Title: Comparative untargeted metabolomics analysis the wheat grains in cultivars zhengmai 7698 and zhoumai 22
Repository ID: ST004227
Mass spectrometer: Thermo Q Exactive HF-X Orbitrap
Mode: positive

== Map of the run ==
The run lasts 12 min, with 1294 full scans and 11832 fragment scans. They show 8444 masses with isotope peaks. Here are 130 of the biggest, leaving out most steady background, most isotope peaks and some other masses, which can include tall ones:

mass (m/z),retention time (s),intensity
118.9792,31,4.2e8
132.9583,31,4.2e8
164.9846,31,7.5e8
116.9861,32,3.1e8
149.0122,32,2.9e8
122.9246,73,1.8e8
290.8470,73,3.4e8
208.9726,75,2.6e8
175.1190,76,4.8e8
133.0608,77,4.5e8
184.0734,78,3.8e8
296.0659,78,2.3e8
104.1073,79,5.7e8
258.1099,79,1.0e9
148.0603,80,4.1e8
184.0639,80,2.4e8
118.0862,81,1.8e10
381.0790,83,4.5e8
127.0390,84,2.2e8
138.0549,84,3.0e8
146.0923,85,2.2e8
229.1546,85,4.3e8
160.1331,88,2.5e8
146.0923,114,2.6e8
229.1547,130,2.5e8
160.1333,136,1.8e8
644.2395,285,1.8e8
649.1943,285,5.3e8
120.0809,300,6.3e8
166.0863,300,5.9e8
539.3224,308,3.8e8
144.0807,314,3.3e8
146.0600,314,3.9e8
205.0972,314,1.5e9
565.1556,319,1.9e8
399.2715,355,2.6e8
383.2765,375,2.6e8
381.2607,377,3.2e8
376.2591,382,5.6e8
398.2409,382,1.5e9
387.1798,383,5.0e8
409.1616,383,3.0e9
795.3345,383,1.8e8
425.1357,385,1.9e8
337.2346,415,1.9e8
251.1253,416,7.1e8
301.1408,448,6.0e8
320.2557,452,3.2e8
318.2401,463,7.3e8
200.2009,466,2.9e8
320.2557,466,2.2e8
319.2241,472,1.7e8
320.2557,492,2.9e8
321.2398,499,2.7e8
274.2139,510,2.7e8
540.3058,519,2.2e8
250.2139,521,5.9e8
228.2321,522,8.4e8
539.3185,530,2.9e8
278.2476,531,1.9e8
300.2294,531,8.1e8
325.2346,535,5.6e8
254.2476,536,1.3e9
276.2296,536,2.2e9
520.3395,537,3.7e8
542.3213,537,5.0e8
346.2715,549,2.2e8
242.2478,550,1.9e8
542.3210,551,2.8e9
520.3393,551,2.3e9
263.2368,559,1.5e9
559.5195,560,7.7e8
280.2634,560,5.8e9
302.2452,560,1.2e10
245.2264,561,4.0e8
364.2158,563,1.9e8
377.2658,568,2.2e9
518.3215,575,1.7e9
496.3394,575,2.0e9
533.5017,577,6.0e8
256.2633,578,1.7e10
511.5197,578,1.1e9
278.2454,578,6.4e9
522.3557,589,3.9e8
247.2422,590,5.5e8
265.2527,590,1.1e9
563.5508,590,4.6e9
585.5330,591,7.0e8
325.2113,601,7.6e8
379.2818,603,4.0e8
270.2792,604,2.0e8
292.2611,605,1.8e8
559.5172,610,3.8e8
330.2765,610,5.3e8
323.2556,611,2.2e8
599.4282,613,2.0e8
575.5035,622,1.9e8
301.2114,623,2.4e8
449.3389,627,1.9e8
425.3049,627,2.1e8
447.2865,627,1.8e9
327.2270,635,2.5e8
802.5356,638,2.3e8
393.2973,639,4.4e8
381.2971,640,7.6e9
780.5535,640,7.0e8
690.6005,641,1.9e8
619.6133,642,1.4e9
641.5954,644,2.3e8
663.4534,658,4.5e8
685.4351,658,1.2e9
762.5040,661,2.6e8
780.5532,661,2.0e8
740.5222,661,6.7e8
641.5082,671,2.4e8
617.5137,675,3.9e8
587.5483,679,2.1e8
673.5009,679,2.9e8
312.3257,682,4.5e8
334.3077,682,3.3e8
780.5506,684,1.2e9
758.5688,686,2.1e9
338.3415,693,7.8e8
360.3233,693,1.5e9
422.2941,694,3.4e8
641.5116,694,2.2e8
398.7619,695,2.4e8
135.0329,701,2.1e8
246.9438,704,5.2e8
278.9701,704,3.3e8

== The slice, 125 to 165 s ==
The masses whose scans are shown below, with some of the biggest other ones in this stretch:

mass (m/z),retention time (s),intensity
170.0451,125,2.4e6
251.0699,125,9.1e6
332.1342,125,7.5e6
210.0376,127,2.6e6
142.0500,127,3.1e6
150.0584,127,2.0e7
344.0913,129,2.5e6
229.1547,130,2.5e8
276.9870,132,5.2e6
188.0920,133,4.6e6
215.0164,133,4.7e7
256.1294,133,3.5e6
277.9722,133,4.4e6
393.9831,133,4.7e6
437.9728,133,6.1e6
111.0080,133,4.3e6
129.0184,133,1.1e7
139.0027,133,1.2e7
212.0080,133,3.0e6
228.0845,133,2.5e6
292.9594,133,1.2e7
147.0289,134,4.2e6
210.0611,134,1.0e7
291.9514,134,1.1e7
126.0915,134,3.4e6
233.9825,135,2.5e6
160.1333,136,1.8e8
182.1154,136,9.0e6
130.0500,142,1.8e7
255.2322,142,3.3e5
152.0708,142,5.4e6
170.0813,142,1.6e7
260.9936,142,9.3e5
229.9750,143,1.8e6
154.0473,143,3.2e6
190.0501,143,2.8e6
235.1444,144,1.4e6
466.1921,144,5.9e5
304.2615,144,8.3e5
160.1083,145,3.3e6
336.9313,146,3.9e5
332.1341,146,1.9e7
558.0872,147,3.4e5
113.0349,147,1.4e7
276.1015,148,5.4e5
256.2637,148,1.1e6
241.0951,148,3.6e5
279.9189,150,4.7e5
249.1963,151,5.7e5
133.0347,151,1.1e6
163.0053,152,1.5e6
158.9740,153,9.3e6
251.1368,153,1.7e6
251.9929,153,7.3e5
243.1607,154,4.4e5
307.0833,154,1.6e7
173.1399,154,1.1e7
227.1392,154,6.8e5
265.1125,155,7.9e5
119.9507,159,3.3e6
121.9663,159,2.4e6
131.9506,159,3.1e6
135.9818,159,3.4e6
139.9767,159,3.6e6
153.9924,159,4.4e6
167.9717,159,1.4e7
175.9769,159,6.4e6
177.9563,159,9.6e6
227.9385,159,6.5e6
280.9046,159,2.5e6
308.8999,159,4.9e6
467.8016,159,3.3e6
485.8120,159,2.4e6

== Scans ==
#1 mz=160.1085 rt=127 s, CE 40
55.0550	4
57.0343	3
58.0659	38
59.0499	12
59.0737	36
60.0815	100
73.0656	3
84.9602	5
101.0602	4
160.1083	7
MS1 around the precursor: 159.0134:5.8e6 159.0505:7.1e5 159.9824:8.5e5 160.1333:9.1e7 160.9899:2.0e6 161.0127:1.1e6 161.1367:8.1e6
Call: Composition C6H14N3O2+; not identified further. Estimated probability 0.99.
Fragment ions:
  55.0550 C4H7+
  58.0659 C3H8N+
  59.0499 C3H7O+
  60.0815 C3H10N+
  160.1083 C6H14N3O2+ precursor

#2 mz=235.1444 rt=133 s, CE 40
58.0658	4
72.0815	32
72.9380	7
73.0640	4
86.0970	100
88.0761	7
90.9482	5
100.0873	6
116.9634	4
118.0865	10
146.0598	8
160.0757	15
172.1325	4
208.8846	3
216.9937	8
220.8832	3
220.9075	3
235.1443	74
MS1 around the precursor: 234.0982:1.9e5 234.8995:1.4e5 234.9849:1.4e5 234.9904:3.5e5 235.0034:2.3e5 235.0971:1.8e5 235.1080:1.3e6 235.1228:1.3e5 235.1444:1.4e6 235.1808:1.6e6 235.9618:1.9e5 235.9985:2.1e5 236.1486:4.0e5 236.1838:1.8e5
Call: [M+H]+ of C13H18N2O2; a weak lead is CC(O)CNCCc1c[nH]c2ccc(O)cc12 or something close to it. The call may need more than this one scan. Estimated probability 0.55. The spectrum may be mixed.
Chance of each structure for C13H18N2O2 [M+H]+:
  CC(O)CNCCc1c[nH]c2ccc(O)cc12 (0.38)
  CC(CO)NCCc1c[nH]c2ccc(O)cc12 (0.03)
  something else (0.59)
Fragment ions:
  58.0658 C3H8N+
  72.0815 C4H10N+
  86.0970 C5H12N+
  88.0761 C4H10NO+
  118.0865 C5H12NO2+
  146.0598 C9H8NO+
  160.0757 C10H10NO+
  235.1443 C13H19N2O2+ precursor

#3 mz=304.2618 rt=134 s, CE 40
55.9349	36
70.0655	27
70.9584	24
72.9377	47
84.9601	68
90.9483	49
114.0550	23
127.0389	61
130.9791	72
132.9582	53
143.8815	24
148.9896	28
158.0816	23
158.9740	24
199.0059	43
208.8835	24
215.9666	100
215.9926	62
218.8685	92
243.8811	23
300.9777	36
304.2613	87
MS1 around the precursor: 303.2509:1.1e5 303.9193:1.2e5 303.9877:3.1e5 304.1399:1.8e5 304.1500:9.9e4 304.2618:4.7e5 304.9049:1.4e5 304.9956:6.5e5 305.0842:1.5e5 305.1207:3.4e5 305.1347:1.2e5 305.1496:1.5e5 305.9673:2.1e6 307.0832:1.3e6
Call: Composition C18H35NNaO+; not identified further. Another ion of the same compound would help confirm this. Some main peaks are unassigned, so the spectrum may be mixed. The spectrum may be mixed.

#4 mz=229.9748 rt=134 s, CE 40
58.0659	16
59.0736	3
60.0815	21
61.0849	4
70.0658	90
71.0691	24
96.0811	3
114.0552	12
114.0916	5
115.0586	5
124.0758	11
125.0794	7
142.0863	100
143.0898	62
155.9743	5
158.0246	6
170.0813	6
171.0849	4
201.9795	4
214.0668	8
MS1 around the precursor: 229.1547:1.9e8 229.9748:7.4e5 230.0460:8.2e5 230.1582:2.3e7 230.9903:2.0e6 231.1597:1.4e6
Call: No annotation. The spectrum may be mixed.

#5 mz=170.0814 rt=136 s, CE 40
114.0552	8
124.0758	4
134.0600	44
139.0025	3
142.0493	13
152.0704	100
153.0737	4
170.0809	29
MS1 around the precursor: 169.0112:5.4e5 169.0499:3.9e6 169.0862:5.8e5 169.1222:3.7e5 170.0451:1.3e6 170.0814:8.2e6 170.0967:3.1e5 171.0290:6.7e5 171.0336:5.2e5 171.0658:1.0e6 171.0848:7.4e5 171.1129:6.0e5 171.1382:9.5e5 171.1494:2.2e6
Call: [M+H]+ of C8H11NO3, probably pyridoxine, Cc1ncc(CO)c(CO)c1O. Estimated probability 0.88.
Chance of each structure for C8H11NO3 [M+H]+:
  pyridoxine, Cc1ncc(CO)c(CO)c1O (0.88)
  something else (0.12)
Fragment ions:
  114.0552 C5H8NO2+
  124.0758 C7H10NO+
  134.0600 C8H8NO+
  152.0704 C8H10NO2+
  170.0809 C8H12NO3+ precursor

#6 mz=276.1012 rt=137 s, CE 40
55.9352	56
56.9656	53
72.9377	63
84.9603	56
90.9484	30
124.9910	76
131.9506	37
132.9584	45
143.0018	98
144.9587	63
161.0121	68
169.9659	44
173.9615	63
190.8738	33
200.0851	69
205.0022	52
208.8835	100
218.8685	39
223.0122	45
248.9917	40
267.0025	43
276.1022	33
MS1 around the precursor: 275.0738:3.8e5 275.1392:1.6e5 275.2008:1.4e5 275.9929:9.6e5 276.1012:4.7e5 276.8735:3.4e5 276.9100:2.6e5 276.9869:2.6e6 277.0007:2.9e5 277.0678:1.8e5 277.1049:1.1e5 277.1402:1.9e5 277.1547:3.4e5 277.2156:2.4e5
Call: Probably not a sample metabolite as such: iron adduct ion, FeC12H23NONa+. A better scan would help confirm this. Estimated probability 0.90. The spectrum may be mixed.

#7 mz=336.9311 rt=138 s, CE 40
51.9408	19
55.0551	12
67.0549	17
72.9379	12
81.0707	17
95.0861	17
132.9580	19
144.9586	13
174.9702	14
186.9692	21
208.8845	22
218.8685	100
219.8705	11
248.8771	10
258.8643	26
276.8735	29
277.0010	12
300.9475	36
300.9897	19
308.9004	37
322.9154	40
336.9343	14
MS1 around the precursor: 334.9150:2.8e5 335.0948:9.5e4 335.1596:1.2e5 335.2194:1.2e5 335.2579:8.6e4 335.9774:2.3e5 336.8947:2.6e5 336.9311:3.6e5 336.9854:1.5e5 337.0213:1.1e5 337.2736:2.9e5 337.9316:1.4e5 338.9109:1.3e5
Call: Likely inorganic or metal-containing ion. Estimated probability 0.80. The spectrum may be mixed.

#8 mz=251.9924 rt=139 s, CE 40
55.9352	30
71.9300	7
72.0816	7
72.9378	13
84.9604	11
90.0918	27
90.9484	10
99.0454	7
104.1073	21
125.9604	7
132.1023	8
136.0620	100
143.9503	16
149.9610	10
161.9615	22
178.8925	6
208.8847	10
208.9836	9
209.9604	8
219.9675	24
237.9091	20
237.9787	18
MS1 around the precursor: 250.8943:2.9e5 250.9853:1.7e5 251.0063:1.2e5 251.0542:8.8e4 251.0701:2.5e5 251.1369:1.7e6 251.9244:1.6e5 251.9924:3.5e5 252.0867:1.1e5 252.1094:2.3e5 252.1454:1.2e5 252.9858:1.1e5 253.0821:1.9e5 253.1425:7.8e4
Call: Likely inorganic or metal-containing ion. Estimated probability 0.80. The spectrum may be mixed.

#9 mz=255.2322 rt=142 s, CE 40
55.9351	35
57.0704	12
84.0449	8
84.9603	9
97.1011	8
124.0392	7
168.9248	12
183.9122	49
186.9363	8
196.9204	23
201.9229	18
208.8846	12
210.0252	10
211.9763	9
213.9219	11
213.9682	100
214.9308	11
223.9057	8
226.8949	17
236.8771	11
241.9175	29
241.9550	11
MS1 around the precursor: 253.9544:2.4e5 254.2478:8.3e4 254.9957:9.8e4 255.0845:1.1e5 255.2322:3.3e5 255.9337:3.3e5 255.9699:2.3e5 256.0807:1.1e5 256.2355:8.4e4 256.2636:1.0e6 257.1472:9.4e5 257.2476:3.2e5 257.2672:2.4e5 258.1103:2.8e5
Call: Best ion formula, uncertain: C16H31O2+. The call may need more than this one scan. Some main peaks are unassigned, so the spectrum may be mixed. The spectrum may be mixed.

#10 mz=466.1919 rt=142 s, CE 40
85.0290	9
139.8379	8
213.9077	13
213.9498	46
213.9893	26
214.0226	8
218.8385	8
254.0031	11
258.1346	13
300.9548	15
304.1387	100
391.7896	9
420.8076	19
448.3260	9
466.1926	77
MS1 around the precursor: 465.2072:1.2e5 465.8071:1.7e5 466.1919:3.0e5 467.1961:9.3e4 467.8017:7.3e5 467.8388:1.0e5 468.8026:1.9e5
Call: Neutral losses: C6H10O5 to 304.1387. Small ions: 85.0290 C4H5O2+.

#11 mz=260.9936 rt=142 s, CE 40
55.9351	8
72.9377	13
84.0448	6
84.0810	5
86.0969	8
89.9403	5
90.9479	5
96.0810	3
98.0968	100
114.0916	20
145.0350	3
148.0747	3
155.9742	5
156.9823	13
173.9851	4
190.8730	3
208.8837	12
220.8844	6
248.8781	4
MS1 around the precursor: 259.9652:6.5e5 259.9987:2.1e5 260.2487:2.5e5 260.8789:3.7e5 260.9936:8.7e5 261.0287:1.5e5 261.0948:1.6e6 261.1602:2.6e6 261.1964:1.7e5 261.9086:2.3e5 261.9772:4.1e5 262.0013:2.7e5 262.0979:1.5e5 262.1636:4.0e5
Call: Likely inorganic or metal-containing ion. A better scan would help confirm this. Estimated probability 0.78. The spectrum may be mixed.

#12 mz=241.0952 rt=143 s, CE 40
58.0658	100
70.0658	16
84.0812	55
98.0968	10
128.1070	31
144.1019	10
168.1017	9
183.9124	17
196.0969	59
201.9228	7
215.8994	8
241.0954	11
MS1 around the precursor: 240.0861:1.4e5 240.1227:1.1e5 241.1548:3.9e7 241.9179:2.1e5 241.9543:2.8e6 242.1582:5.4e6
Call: Small ions: 98.0968 C6H12N+, 84.0812 C5H10N+, 70.0658 C4H8N+, 58.0658 C3H8N+. Possible markers: 84.0812 (lysine or pipecolate immonium), 70.0658 (proline immonium). Tentative formulas, best first: C12H14N2NaO2+, score 0.13. The spectrum may be mixed.

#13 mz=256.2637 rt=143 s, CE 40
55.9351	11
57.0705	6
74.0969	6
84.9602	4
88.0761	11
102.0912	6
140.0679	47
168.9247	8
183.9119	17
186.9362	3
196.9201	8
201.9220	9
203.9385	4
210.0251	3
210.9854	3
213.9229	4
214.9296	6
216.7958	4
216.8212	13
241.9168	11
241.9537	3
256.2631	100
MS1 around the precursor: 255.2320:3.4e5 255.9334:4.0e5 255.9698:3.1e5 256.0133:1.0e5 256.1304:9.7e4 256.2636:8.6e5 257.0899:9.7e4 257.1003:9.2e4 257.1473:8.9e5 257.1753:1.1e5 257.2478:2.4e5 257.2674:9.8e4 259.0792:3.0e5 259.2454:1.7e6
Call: Likely formula C16H33NO ([M+H]+, ion C16H34NO+). The spectrum may be mixed.

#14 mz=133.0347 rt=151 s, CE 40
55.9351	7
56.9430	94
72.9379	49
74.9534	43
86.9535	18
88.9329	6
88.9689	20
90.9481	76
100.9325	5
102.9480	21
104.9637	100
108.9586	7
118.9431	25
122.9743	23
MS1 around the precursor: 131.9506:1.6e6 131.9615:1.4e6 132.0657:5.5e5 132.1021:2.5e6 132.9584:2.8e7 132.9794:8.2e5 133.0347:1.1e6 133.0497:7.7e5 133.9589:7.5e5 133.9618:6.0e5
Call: Likely inorganic or metal-containing ion. Estimated probability 0.80. The spectrum may be mixed.

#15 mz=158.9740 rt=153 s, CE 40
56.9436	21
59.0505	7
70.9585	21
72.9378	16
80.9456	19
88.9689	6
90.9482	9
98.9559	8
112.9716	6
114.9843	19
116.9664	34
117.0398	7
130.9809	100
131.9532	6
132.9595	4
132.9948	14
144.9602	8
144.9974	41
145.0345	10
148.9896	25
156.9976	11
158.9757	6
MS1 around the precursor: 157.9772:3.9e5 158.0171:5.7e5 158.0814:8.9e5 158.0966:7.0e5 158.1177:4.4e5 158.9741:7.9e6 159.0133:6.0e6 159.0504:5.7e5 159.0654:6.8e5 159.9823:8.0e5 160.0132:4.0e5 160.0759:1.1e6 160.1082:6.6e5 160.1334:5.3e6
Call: Likely inorganic or metal-containing ion. Estimated probability 0.80. The spectrum may be mixed.

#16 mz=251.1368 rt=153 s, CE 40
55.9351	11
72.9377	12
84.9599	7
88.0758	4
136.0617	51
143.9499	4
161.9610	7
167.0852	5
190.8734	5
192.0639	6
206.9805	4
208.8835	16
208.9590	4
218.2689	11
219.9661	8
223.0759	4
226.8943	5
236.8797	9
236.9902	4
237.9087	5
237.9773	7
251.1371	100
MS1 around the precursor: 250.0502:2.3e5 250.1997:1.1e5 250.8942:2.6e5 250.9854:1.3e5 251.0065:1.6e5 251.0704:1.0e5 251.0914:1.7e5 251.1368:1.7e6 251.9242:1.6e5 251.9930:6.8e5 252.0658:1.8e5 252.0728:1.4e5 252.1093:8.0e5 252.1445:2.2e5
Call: Composition C11H20N2NaO3+; not identified further. Another ion of the same compound would help confirm this.

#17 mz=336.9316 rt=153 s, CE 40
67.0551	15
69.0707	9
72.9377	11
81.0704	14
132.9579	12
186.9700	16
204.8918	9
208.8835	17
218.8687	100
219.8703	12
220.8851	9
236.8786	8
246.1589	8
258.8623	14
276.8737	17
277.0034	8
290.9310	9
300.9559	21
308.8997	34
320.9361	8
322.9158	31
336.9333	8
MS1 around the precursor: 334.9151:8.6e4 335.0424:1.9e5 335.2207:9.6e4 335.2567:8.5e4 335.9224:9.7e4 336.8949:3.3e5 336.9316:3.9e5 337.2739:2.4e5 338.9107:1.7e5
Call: Likely inorganic or metal-containing ion. Estimated probability 0.80. The spectrum may be mixed.

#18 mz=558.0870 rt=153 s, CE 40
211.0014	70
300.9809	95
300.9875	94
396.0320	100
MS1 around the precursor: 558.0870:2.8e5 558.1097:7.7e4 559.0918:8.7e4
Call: Likely inorganic or metal-containing ion. A better scan would help confirm this. Estimated probability 0.78.

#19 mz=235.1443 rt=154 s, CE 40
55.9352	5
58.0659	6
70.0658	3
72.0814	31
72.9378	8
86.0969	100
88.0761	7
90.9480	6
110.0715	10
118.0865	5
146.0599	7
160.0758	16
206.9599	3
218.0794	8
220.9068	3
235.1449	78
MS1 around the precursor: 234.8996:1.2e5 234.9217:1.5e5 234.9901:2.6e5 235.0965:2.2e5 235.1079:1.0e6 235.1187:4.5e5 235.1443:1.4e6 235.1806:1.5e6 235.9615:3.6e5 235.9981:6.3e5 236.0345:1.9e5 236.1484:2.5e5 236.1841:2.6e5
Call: [M+H]+ of C13H18N2O2; a weak lead is CC(O)CNCCc1c[nH]c2ccc(O)cc12 or something close to it. The call may need more than this one scan. Estimated probability 0.55. The spectrum may be mixed.
Chance of each structure for C13H18N2O2 [M+H]+:
  CC(O)CNCCc1c[nH]c2ccc(O)cc12 (0.38)
  CC(CO)NCCc1c[nH]c2ccc(O)cc12 (0.03)
  something else (0.59)
Fragment ions:
  58.0659 C3H8N+
  72.0814 C4H10N+
  86.0969 C5H12N+
  88.0761 C4H10NO+
  118.0865 C5H12NO2+
  146.0599 C9H8NO+
  160.0758 C10H10NO+
  235.1449 C13H19N2O2+ precursor

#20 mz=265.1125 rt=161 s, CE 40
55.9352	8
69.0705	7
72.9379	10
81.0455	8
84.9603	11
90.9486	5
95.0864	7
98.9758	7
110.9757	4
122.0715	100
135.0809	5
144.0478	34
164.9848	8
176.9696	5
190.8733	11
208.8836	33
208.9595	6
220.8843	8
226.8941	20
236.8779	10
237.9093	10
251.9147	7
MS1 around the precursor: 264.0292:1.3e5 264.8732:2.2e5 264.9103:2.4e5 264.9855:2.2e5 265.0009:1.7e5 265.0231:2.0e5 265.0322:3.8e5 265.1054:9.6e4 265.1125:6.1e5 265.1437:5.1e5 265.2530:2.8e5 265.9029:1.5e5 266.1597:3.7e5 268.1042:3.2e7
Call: Best ion formula, uncertain: C12H17N4OS+. Estimated probability 0.89. The spectrum may be mixed.
Fragment ions:
  69.0705 C5H9+
  81.0455 C4H5N2+
  95.0864 C7H11+
  122.0715 C6H8N3+
  135.0809 C9H11O+
  144.0478 C6H10NOS+

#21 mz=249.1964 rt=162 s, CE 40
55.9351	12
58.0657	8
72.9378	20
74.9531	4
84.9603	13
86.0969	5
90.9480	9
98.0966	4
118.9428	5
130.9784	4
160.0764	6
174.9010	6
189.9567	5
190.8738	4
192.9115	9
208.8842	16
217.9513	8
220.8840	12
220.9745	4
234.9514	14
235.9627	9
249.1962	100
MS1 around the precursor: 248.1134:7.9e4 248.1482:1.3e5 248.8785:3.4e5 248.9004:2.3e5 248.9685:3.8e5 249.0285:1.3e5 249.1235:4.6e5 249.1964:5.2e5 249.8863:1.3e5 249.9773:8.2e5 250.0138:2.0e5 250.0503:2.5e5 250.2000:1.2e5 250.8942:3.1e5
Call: Likely inorganic or metal-containing ion. Estimated probability 0.80. The spectrum may be mixed.

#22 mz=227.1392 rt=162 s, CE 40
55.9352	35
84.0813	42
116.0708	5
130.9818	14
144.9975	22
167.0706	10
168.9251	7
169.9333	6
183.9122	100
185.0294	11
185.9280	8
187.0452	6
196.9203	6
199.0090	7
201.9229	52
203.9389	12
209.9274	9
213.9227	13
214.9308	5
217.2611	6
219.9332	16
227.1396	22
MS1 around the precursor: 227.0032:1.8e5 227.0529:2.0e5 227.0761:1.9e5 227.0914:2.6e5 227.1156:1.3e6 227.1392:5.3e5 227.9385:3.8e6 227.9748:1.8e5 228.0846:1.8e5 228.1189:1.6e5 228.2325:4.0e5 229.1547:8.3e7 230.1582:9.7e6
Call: Best ion formula, uncertain: C11H19N2O3+. The call may need more than this one scan. Some main peaks are unassigned, so the spectrum may be mixed. The spectrum may be mixed.

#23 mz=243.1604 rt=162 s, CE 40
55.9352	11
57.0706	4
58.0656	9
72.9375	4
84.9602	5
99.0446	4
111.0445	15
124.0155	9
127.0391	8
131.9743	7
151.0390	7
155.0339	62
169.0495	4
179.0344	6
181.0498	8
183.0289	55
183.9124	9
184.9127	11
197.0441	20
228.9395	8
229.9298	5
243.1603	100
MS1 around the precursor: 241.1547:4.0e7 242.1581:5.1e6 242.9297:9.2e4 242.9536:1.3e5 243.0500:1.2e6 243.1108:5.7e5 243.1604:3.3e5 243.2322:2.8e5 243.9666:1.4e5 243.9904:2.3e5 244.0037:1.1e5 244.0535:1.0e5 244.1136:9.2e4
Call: Small ions: 127.0391 C6H7O3+, 111.0445 C6H7O2+, 99.0446 C5H7O2+, 58.0656 C3H8N+, 57.0706 C4H9+. The spectrum may be mixed.

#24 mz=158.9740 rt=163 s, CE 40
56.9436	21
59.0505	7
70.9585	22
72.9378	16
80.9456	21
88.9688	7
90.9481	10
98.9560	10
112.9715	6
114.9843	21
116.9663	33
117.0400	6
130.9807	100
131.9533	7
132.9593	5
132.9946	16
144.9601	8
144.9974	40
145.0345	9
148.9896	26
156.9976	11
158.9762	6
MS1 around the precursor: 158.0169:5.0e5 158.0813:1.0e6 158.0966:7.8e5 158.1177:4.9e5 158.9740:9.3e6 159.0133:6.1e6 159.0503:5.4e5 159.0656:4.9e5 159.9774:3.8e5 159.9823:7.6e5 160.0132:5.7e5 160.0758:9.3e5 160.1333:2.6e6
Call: Likely inorganic or metal-containing ion. Estimated probability 0.80.

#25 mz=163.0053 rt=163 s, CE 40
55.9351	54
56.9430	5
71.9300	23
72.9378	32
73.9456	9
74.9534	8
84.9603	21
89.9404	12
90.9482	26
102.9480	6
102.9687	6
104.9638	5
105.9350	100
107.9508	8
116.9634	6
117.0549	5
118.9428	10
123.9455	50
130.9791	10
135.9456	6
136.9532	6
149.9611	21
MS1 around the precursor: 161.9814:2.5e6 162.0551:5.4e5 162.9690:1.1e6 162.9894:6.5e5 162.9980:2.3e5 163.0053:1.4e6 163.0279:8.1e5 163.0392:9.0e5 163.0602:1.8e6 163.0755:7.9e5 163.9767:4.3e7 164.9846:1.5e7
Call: Likely inorganic or metal-containing ion. Estimated probability 0.80. The spectrum may be mixed.

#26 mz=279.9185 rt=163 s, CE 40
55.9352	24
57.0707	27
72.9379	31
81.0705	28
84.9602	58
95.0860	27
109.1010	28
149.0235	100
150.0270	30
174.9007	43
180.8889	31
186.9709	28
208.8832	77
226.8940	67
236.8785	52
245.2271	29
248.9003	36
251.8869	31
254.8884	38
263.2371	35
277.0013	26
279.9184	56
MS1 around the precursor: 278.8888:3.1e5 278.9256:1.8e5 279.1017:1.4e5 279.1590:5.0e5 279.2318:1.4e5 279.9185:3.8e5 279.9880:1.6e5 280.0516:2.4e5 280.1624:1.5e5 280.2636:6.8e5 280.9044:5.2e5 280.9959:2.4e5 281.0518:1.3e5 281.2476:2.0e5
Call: Neutral losses: C2H4 to 251.8869. Small ions: 57.0707 C4H9+. The spectrum may be mixed.

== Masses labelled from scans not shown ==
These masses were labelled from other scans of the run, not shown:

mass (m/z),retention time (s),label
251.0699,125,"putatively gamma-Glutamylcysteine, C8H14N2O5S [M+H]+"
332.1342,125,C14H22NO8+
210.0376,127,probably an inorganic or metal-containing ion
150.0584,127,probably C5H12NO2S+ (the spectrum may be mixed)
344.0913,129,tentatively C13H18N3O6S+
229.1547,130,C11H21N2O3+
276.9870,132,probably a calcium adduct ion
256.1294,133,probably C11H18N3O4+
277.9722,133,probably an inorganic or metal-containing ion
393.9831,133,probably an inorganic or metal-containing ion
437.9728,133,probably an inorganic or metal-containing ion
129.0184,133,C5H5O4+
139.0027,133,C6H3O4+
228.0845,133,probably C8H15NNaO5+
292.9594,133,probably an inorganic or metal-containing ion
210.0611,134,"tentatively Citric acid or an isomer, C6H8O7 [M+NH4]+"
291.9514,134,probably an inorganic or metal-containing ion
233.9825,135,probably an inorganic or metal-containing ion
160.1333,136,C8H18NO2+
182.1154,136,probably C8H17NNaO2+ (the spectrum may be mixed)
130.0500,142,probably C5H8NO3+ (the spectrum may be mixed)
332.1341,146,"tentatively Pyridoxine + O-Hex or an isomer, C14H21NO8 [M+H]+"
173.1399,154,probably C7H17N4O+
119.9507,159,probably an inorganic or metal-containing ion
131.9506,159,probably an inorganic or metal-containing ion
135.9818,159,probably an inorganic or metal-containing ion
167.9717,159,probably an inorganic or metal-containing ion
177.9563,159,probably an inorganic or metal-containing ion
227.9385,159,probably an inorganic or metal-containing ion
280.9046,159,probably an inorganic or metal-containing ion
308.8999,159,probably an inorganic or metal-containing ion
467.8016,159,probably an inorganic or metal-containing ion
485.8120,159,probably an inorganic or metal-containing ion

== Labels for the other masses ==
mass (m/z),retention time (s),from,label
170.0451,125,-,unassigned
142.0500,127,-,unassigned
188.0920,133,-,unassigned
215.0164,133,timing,probably [M+Na]+ of the molecule that gives 210.0611 (tentatively Citric acid or an isomer)
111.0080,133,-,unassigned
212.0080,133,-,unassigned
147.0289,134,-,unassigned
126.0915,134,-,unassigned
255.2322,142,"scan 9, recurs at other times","tentatively C16H31O2+ (the spectrum may be mixed) (perhaps background, or a peak's tail)"
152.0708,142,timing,probably [M+H-H2O]+ of the molecule that gives 170.0813 (likely pyridoxine)
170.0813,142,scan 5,"likely pyridoxine, C8H11NO3 [M+H]+"
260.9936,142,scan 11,probably an inorganic or metal-containing ion
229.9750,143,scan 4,unassigned
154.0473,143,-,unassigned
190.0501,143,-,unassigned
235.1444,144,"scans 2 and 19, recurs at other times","tentatively CC(O)CNCCc1c[nH]c2ccc(O)cc12 or an isomer, C13H18N2O2 [M+H]+ (the spectrum may be mixed) (perhaps background, or a peak's tail)"
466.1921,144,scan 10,unassigned
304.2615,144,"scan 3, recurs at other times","probably C18H35NNaO+ (the spectrum may be mixed) (perhaps background, or a peak's tail)"
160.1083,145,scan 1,C6H14N3O2+
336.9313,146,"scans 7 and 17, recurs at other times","probably an inorganic or metal-containing ion (perhaps background, or a peak's tail)"
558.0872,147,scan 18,probably an inorganic or metal-containing ion
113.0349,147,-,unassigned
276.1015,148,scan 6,probably an iron adduct ion
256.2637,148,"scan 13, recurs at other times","probably C16H33NO [M+H]+ (the spectrum may be mixed) (perhaps background, or a peak's tail)"
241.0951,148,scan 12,unassigned
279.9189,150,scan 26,unassigned
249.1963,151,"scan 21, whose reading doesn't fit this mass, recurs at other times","unassigned (perhaps background, or a peak's tail)"
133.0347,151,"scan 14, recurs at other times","probably an inorganic or metal-containing ion (perhaps background, or a peak's tail)"
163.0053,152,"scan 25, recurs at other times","probably an inorganic or metal-containing ion (perhaps background, or a peak's tail)"
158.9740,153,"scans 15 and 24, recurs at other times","probably an inorganic or metal-containing ion (perhaps background, or a peak's tail)"
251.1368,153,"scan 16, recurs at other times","probably C11H20N2NaO3+ (perhaps background, or a peak's tail)"
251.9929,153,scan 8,probably an inorganic or metal-containing ion
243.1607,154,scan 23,unassigned
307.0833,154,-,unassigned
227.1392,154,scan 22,tentatively C11H19N2O3+ (the spectrum may be mixed)
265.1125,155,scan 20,tentatively C12H17N4OS+ (the spectrum may be mixed)
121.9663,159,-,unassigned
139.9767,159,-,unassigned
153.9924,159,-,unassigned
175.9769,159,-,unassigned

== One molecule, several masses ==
- At 134 s, 2 masses probably come from one molecule, tentatively Citric acid or an isomer (C6H8O7): 210.0611 [M+NH4]+ and 215.0164 [M+Na]+.
- At 142 s, 2 masses probably come from one molecule, likely pyridoxine (C8H11NO3): 170.0813 [M+H]+ and 152.0708 [M+H-H2O]+.